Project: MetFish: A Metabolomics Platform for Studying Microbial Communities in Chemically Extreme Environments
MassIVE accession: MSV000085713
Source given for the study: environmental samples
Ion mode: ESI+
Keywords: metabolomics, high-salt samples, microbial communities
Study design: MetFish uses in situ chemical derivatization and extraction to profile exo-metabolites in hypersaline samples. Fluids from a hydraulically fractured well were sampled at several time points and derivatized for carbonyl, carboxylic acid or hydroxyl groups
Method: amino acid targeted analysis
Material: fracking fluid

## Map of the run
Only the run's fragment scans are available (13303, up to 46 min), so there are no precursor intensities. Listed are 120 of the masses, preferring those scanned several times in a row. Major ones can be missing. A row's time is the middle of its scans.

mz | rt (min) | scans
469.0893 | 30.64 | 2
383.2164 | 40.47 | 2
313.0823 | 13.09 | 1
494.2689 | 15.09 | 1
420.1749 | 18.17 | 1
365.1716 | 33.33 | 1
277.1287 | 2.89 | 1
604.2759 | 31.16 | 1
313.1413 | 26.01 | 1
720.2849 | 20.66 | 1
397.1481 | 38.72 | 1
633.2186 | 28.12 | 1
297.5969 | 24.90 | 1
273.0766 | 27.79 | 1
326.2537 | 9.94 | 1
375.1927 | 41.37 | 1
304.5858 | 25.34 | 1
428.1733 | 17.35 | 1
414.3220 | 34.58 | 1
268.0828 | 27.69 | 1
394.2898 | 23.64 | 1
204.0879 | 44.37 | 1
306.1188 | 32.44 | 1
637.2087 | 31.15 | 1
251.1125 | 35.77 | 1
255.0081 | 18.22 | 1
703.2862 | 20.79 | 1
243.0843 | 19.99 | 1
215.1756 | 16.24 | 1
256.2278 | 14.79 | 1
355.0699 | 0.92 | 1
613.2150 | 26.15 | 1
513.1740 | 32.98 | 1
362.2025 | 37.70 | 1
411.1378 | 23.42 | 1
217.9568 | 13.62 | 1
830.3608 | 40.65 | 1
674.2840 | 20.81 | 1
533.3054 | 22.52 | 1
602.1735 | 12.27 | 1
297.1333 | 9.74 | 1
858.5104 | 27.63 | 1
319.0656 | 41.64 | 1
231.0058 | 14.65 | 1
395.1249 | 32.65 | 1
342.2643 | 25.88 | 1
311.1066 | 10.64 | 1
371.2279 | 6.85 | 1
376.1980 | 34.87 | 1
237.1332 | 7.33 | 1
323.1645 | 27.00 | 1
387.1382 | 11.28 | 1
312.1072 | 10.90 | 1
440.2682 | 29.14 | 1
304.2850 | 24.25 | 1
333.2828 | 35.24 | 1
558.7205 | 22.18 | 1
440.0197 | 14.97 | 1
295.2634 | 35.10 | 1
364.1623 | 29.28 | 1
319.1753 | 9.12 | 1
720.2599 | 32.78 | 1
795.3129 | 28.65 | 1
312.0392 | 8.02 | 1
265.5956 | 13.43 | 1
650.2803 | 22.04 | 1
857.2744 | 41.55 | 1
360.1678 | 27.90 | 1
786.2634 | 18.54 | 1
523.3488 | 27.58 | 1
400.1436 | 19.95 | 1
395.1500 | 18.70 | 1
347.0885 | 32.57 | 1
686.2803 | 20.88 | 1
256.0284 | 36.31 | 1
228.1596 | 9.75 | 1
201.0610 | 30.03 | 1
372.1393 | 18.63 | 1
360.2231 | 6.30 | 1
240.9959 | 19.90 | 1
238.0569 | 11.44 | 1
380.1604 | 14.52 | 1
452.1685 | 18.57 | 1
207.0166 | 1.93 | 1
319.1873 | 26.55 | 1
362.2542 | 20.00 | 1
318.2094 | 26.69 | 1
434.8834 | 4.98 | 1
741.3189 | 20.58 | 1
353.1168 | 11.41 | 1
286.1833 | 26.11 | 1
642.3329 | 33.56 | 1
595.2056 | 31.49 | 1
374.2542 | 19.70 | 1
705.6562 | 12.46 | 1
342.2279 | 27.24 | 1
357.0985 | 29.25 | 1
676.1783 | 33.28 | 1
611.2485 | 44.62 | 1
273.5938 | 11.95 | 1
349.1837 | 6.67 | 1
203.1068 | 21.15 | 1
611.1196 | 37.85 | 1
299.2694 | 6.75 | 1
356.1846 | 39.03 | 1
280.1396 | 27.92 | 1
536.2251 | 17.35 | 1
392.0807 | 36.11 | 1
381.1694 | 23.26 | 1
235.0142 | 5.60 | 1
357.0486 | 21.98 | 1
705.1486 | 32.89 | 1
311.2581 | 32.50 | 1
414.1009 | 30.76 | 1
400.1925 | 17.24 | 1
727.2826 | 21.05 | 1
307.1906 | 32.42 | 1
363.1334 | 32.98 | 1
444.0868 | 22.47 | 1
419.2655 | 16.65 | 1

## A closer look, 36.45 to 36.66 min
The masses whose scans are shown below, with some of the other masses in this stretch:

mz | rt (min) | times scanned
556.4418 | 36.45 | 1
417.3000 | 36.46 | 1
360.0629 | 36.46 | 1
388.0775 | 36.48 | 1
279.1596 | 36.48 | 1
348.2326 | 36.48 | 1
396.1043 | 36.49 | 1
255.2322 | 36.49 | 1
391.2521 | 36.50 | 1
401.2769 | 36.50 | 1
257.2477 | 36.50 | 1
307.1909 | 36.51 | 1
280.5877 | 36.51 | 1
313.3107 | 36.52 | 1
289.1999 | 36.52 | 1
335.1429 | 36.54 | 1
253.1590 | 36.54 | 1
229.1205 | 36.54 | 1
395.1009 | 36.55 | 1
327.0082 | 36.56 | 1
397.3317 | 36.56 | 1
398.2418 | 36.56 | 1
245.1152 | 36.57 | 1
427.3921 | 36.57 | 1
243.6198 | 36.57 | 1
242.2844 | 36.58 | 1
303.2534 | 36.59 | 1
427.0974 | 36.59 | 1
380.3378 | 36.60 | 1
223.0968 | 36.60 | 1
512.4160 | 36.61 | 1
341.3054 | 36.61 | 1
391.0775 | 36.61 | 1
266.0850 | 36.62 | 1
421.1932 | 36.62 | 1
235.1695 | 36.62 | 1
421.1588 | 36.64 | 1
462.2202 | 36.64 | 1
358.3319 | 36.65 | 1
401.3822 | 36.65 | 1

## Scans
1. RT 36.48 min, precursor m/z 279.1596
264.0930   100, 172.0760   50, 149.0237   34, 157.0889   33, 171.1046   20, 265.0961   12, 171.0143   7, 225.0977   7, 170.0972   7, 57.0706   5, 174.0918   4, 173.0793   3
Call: C16H23O4+; most likely C16H22O4 as [M+H]+. No structure assigned.

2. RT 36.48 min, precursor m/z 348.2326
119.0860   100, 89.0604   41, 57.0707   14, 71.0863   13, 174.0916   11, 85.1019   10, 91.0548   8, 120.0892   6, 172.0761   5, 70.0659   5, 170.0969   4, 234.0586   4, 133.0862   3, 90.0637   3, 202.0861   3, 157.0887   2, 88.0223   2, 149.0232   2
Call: Fragments with one fitting formula: 119.0860 C9H11+, 91.0548 C7H7+, 89.0604 C4H9O2+, 85.1019 C6H13+, 71.0863 C5H11+, 57.0707 C4H9+.

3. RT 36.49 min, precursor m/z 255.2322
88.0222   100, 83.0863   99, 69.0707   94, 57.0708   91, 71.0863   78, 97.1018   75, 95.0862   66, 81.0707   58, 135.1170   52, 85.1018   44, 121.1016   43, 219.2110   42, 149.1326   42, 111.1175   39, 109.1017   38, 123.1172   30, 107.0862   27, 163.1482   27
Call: The ion is C16H31O2+. Confidence 1.00. Likely class: Fatty Acyls.
Annotated peaks:
m/z 219.2110 C16H27+ loss of 2 H2O
m/z 135.1170 C10H15+
m/z 123.1172 C9H15+ loss of C7H16O2
m/z 121.1016 C9H13+
m/z 111.1175 C8H15+ loss of C8H16O2
m/z 109.1017 C8H13+ loss of C8H18O2
m/z 107.0862 C8H11+
m/z 97.1018 C7H13+ loss of C9H18O2
m/z 95.0862 C7H11+ loss of C9H20O2
m/z 85.1018 C6H13+ loss of C10H18O2
m/z 83.0863 C6H11+ loss of C10H20O2
m/z 81.0707 C6H9+ loss of C10H22O2
m/z 71.0863 C5H11+ loss of C11H20O2
m/z 69.0707 C5H9+ loss of C11H22O2
m/z 57.0708 C4H9+ loss of C12H22O2

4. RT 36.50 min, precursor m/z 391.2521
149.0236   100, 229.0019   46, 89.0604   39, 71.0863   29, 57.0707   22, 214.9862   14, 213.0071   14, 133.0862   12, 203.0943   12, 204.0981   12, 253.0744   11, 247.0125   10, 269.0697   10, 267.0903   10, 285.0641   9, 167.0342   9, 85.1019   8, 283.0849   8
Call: Fragments with one fitting formula: 89.0604 C4H9O2+, 85.1019 C6H13+, 71.0863 C5H11+, 57.0707 C4H9+.

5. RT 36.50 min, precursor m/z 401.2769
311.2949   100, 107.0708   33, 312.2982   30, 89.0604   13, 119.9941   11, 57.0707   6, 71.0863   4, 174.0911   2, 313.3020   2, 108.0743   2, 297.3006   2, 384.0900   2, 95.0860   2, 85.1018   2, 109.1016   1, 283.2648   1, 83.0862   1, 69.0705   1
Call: Fragments with one fitting formula: 107.0708 C4H11O3+, 89.0604 C4H9O2+, 57.0707 C4H9+. Tentative formulas, best first: C19H37N4O5+ 0.08.

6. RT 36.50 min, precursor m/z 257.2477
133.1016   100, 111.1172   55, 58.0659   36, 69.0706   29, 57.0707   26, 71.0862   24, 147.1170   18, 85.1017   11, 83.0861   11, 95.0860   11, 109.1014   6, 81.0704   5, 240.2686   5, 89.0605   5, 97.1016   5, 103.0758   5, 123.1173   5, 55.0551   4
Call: The ion is C16H33O2+. Confidence 1.00.
Annotated peaks:
m/z 123.1173 C9H15+
m/z 111.1172 C8H15+ loss of C8H18O2
m/z 109.1014 C8H13+
m/z 103.0758 C5H11O2+ loss of C11H22
m/z 97.1016 C7H13+ loss of C9H20O2
m/z 95.0860 C7H11+
m/z 85.1017 C6H13+ loss of C10H20O2
m/z 83.0861 C6H11+ loss of C10H22O2
m/z 81.0704 C6H9+
m/z 71.0862 C5H11+ loss of C11H22O2
m/z 69.0706 C5H9+ loss of C11H24O2
m/z 57.0707 C4H9+
m/z 55.0551 C4H7+

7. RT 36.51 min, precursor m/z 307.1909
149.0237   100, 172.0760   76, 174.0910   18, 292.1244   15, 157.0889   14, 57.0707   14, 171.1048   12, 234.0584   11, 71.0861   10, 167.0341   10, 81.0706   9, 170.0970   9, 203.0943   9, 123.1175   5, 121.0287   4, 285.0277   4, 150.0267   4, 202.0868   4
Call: C18H27O4+; most likely C18H26O4 as [M+H]+. No structure assigned.

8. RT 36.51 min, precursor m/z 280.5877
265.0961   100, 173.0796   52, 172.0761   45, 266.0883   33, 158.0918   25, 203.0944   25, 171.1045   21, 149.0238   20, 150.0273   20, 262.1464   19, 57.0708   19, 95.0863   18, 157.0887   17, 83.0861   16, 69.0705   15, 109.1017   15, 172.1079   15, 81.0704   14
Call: Fragments with one fitting formula: 69.0705 C5H9+, 57.0708 C4H9+.

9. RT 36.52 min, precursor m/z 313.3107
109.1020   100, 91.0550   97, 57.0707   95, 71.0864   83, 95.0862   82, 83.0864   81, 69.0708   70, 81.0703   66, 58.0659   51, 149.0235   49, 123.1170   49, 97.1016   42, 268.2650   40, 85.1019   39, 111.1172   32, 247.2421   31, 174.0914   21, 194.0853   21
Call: C20H41O2+; most likely C20H40O2 as [M+H]+. No structure assigned. Confidence 1.00.
Annotated peaks:
m/z 123.1170 C9H15+
m/z 111.1172 C8H15+
m/z 109.1020 C8H13+
m/z 97.1016 C7H13+
m/z 95.0862 C7H11+
m/z 85.1019 C6H13+
m/z 83.0864 C6H11+
m/z 81.0703 C6H9+
m/z 71.0864 C5H11+
m/z 69.0708 C5H9+
m/z 57.0707 C4H9+
Chance of each structure for C20H40O2 [M+H]+:
phytanate, CC(C)CCCC(C)CCCC(C)CCCC(C)CC(=O)O: 16%
none of these: 84%

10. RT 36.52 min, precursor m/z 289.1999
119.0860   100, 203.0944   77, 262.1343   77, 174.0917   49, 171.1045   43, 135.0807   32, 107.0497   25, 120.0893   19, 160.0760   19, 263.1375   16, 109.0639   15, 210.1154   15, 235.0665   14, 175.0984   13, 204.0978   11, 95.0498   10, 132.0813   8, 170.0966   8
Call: Best ion formula, uncertain: C18H26NO2+. What was isolated is the M+1 isotope of that ion. Confidence 0.86.

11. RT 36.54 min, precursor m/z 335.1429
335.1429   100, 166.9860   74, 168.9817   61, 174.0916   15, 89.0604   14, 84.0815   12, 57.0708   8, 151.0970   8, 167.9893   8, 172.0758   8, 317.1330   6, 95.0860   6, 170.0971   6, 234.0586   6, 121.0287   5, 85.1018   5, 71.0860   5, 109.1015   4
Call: Likely calcium adduct ion: CaC11H27N4O3S+. Confidence 0.53.

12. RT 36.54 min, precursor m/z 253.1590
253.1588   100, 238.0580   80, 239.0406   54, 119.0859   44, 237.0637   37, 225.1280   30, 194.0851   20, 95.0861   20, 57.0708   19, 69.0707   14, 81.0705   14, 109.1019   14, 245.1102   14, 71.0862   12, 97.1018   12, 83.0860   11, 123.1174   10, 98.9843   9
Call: Precursor loses C2H4 to 225.1280, C3H9N to 194.0851. Fragments with one fitting formula: 119.0859 C9H11+, 109.1019 C8H13+, 95.0861 C7H11+, 83.0860 C6H11+, 81.0705 C6H9+, 71.0862 C5H11+, 69.0707 C5H9+, 57.0708 C4H9+.

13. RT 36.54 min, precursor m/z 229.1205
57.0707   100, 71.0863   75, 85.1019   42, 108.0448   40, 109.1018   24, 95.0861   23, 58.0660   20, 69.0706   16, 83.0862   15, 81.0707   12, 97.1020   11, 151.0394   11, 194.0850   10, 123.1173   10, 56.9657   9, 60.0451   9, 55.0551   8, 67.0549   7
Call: Fragments with one fitting formula: 123.1173 C9H15+, 109.1018 C8H13+, 108.0448 C6H6NO+, 97.1020 C7H13+, 95.0861 C7H11+, 85.1019 C6H13+, 83.0862 C6H11+, 81.0707 C6H9+, 71.0863 C5H11+, 69.0706 C5H9+, 67.0549 C5H7+, 60.0451 C2H6NO+, 58.0660 C3H8N+, 57.0707 C4H9+, 55.0551 C4H7+.

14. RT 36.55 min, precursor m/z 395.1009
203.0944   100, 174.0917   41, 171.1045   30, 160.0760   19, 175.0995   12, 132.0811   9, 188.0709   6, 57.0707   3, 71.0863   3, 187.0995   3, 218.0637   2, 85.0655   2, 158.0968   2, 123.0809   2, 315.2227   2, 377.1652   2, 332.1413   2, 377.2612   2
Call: Fragments with one fitting formula: 132.0811 C9H10N+. Tentative formulas, best first: C18H20ClN2O6+ 0.09.

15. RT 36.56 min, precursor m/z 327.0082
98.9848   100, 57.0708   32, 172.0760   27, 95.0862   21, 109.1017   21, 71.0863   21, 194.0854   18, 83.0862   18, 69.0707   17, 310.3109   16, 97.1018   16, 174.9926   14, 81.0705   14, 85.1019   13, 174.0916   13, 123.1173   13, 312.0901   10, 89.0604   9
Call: Best ion formula, uncertain: C9H19Cl3O4P+. Confidence 0.54. Likely class: Organic phosphoric acids and derivatives.
Annotated peaks:
m/z 123.1173 C9H15+
m/z 109.1017 C8H13+
m/z 97.1018 C7H13+
m/z 95.0862 C7H11+
m/z 85.1019 C6H13+
m/z 83.0862 C6H11+
m/z 81.0705 C6H9+
m/z 71.0863 C5H11+
m/z 69.0707 C5H9+
m/z 57.0708 C4H9+

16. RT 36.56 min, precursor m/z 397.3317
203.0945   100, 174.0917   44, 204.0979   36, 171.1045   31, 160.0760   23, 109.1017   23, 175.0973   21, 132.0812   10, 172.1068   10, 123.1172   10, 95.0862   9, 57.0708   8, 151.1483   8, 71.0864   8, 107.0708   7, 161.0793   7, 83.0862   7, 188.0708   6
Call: Fragments with one fitting formula: 151.1483 C11H19+, 132.0812 C9H10N+, 123.1172 C9H15+, 109.1017 C8H13+, 107.0708 C4H11O3+, 95.0862 C7H11+, 83.0862 C6H11+, 71.0864 C5H11+, 57.0708 C4H9+.

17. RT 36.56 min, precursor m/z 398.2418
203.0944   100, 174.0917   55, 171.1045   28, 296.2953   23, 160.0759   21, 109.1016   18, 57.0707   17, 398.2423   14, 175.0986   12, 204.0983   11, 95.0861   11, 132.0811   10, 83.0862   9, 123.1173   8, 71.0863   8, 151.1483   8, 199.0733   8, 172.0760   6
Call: Tentatively CC(C)(C)C(=O)Nc1cc(NC(=O)C(C)(C)C)cc(NC(=O)C(C)(C)C)c1 (C21H33N3O3, [M+Na]+). This ion alone may not settle the call. Confidence 0.66.
Annotated peaks:
m/z 398.2423 C21H33N3NaO3+ (precursor)
m/z 203.0944 C12H13NO2+•
m/z 199.0733 C11H12NaO2+ loss of C10H21N3O
m/z 172.0760 C11H10NO+
m/z 160.0759 C10H10NO+
m/z 151.1483 C11H19+
m/z 132.0811 C9H10N+
m/z 123.1173 C9H15+
m/z 109.1016 C8H13+
m/z 95.0861 C7H11+
m/z 83.0862 C6H11+
m/z 71.0863 C5H11+
m/z 57.0707 C4H9+

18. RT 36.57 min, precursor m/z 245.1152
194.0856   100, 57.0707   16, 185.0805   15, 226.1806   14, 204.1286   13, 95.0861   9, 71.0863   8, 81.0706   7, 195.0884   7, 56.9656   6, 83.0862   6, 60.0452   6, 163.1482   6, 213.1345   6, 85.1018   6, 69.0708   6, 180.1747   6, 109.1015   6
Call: Fragments with one fitting formula: 109.1015 C8H13+, 95.0861 C7H11+, 85.1018 C6H13+, 83.0862 C6H11+, 81.0706 C6H9+, 71.0863 C5H11+, 69.0708 C5H9+, 60.0452 C2H6NO+, 57.0707 C4H9+.

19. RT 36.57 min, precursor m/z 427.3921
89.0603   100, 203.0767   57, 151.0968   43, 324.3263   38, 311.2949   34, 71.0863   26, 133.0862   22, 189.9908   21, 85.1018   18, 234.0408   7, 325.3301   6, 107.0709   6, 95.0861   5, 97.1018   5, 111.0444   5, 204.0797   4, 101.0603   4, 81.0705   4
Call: Fragments with one fitting formula: 107.0709 C4H11O3+, 97.1018 C7H13+, 95.0861 C7H11+, 89.0603 C4H9O2+, 85.1018 C6H13+, 71.0863 C5H11+.

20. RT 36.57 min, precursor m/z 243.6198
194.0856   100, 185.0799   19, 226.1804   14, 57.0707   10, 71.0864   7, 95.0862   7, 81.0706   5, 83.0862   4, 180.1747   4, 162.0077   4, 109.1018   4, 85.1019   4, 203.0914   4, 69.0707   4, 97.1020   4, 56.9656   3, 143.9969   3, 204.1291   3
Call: Not annotated.

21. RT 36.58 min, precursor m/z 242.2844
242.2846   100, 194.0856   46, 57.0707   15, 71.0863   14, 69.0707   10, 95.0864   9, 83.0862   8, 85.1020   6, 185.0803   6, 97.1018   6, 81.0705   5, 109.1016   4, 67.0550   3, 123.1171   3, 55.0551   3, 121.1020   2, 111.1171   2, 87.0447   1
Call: C16H36N+; most likely C16H32 as [M+NH4]+. No structure assigned.

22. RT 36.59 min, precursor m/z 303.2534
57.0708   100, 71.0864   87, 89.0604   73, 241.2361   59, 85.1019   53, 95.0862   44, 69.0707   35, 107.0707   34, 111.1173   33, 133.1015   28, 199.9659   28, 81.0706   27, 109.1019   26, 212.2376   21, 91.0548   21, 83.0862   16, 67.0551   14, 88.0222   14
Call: C17H35O4+; most likely C17H34O4 as [M+H]+. No structure assigned. Confidence 0.94.
Annotated peaks:
m/z 133.1015 C10H13+
m/z 111.1173 C8H15+ loss of C9H20O4
m/z 109.1019 C8H13+
m/z 107.0707 C4H11O3+ loss of C13H24O
m/z 95.0862 C7H11+
m/z 91.0548 C7H7+
m/z 85.1019 C6H13+
m/z 83.0862 C6H11+
m/z 81.0706 C6H9+
m/z 71.0864 C5H11+
m/z 69.0707 C5H9+
m/z 67.0551 C5H7+
m/z 57.0708 C4H9+

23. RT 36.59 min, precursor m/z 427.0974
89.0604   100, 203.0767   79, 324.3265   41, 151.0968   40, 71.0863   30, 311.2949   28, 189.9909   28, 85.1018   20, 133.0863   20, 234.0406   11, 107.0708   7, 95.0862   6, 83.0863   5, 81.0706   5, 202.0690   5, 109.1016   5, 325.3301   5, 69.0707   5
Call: Fragments with one fitting formula: 107.0708 C4H11O3+, 95.0862 C7H11+, 89.0604 C4H9O2+, 85.1018 C6H13+, 83.0863 C6H11+, 81.0706 C6H9+, 71.0863 C5H11+.

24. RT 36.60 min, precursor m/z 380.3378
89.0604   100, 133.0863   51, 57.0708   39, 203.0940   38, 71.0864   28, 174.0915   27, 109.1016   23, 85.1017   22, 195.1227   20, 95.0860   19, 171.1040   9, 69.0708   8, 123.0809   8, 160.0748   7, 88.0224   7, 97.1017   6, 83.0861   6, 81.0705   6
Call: 3,6,9,12-Tetraoxatetracosan-1-ol, CCCCCCCCCCCCOCCOCCOCCOCCO or a close isomer (C20H42O5, [M+NH4]+). Confidence 0.93. Likely class: Organooxygen compounds.
Annotated peaks:
m/z 195.1227 C8H19O5+ loss of C12H27N
m/z 123.0809 C8H11O+
m/z 109.1016 C8H13+
m/z 97.1017 C7H13+
m/z 95.0860 C7H11+
m/z 85.1017 C6H13+
m/z 83.0861 C6H11+
m/z 81.0705 C6H9+
m/z 71.0864 C5H11+
m/z 69.0708 C5H9+
m/z 57.0708 C4H9+
Chance of each structure for C20H42O5 [M+NH4]+:
3,6,9,12-Tetraoxatetracosan-1-ol, CCCCCCCCCCCCOCCOCCOCCOCCO: 38%
2-[2-[2-[2-(5-methylundecoxy)ethoxy]ethoxy]ethoxy]ethanol, CCCCCCC(C)CCCCOCCOCCOCCOCCO: 5%
none of these: 57%

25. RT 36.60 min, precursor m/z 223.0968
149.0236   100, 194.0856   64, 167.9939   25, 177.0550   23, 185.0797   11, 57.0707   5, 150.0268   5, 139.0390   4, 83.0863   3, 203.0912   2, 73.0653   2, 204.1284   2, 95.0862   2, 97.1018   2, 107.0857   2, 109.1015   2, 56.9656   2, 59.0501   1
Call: C12H15O4+; most likely C12H14O4 as [M+H]+. No structure assigned. Confidence 0.87. Likely class: Benzene and substituted derivatives.
Annotated peaks:
m/z 177.0550 C10H9O3+ loss of C2H6O
m/z 149.0236 C8H5O3+ loss of C4H10O
m/z 57.0707 C4H9+ loss of C8H6O4
Chance of each structure for C12H14O4 [M+H]+:
Diethyl phthalate, CCOC(=O)c1ccccc1C(=O)OCC: 44%
Monobutyl phthalate, CCCCOC(=O)c1ccccc1C(=O)O: 10%
none of these: 46%

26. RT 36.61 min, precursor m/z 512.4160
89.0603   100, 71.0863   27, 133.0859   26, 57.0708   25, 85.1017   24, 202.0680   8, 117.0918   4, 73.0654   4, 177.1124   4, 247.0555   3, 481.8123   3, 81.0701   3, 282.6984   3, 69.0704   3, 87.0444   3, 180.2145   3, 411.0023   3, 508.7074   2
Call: Tentatively Dodecylheptaglycol, CCCCCCCCCCCCOCCOCCOCCOCCOCCOCCOCCO or a related isomer (C26H54O8, [M+NH4]+). Confidence 0.52. Likely class: Organooxygen compounds.
Annotated peaks:
m/z 133.0859 C6H13O3+
m/z 117.0918 C6H13O2+
m/z 89.0603 C4H9O2+
m/z 85.1017 C6H13+
m/z 71.0863 C5H11+
m/z 57.0708 C4H9+
Chance of each structure for C26H54O8 [M+NH4]+:
Dodecylheptaglycol, CCCCCCCCCCCCOCCOCCOCCOCCOCCOCCOCCO: 32%
none of these: 68%

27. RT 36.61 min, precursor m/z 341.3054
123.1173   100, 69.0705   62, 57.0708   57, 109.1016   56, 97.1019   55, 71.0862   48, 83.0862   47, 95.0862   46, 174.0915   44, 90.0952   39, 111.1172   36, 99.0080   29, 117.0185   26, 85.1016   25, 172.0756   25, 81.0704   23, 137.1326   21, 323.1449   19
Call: C21H41O3+; most likely C21H40O3 as [M+H]+. No structure assigned. Confidence 0.75.
Annotated peaks:
m/z 137.1326 C10H17+
m/z 123.1173 C9H15+
m/z 111.1172 C8H15+
m/z 109.1016 C8H13+
m/z 97.1019 C7H13+
m/z 95.0862 C7H11+
m/z 85.1016 C6H13+
m/z 83.0862 C6H11+
m/z 81.0704 C6H9+
m/z 71.0862 C5H11+
m/z 69.0705 C5H9+
m/z 57.0708 C4H9+

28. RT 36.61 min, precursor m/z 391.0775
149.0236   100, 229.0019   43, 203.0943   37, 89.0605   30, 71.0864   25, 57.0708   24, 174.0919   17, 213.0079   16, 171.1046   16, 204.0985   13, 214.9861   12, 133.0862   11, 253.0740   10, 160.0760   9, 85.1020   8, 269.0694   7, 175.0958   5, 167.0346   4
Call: Fragments with one fitting formula: 89.0605 C4H9O2+, 85.1020 C6H13+, 71.0864 C5H11+, 57.0708 C4H9+.

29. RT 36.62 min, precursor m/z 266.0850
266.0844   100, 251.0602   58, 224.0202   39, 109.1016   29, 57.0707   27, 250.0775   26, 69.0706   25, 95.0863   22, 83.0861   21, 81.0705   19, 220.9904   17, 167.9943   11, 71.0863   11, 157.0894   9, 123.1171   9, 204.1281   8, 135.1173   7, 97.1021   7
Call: Best ion formula, uncertain: C13H16NO3S+. The call may need more than this one scan.

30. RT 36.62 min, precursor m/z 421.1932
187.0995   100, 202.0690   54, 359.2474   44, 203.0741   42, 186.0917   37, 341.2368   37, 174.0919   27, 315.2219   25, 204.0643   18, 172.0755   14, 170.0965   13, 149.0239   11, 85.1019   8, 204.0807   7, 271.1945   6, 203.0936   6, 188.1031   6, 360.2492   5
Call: Precursor loses SO3 to 341.2368. Fragments with one fitting formula: 85.1019 C6H13+.

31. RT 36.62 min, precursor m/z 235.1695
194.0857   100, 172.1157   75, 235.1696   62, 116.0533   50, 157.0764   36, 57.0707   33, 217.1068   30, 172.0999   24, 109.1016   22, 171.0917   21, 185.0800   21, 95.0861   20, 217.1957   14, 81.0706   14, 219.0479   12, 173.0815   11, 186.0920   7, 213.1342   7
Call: Best ion formula, uncertain: C15H23O2+. Much of the strong signal is not assigned to this ion.

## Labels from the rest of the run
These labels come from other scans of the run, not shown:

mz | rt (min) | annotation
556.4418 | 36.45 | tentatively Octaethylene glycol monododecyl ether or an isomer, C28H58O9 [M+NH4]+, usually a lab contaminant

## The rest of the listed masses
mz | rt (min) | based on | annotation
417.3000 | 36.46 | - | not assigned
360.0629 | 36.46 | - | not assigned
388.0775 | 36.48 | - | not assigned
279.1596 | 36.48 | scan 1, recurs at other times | probably C16H22O4 [M+H]+ (perhaps background, or a peak's tail)
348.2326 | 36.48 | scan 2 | not assigned
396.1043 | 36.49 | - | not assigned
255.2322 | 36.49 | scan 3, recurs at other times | C16H31O2+ (perhaps background, or a peak's tail)
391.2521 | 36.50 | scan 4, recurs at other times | not assigned (perhaps background, or a peak's tail)
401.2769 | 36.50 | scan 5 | not assigned
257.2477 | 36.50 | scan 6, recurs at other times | C16H33O2+ (perhaps background, or a peak's tail)
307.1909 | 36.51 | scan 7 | probably C18H26O4 [M+H]+
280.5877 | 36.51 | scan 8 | not assigned
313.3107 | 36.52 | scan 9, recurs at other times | probably C20H40O2 [M+H]+ (perhaps background, or a peak's tail)
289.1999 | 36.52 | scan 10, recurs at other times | perhaps an isotope peak of C18H26NO2+ (perhaps background, or a peak's tail)
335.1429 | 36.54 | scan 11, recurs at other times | probably a calcium adduct ion (perhaps background, or a peak's tail)
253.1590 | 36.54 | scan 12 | not assigned
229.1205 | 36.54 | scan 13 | not assigned
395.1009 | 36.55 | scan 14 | not assigned
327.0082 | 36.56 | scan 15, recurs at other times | tentatively C9H19Cl3O4P+ (perhaps background, or a peak's tail)
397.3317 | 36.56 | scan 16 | not assigned
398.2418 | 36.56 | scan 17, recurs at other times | tentatively CC(C)(C)C(=O)Nc1cc(NC(=O)C(C)(C)C)cc(NC(=O)C(C)(C)C)c1, C21H33N3O3 [M+Na]+, usually a lab contaminant (perhaps background, or a peak's tail)
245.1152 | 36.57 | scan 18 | not assigned
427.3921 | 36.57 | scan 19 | not assigned
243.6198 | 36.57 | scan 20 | not assigned
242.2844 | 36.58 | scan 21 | probably C16H32 [M+NH4]+
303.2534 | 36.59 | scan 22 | probably C17H34O4 [M+H]+
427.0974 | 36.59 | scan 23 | not assigned
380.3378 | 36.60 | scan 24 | 3,6,9,12-Tetraoxatetracosan-1-ol or an isomer, C20H42O5 [M+NH4]+, usually a lab contaminant
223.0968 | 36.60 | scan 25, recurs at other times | probably C12H14O4 [M+H]+ (perhaps background, or a peak's tail)
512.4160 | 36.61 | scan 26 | tentatively Dodecylheptaglycol or an isomer, C26H54O8 [M+NH4]+, usually a lab contaminant
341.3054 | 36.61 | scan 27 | probably C21H40O3 [M+H]+
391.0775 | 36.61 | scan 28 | not assigned
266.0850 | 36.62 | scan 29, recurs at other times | tentatively C13H16NO3S+ (perhaps background, or a peak's tail)
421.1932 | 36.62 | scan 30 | not assigned
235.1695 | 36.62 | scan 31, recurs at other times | tentatively C15H23O2+ (the spectrum may be mixed) (perhaps background, or a peak's tail)
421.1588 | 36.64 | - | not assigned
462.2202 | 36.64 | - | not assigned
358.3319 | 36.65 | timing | probably [M+NH4]+ of the molecule that gives 341.3054 (C21H40O3)
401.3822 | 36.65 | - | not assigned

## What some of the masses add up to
- At 36.61 min, 2 masses probably come from one molecule, C21H40O3: 341.3054 [M+H]+ and 358.3319 [M+NH4]+.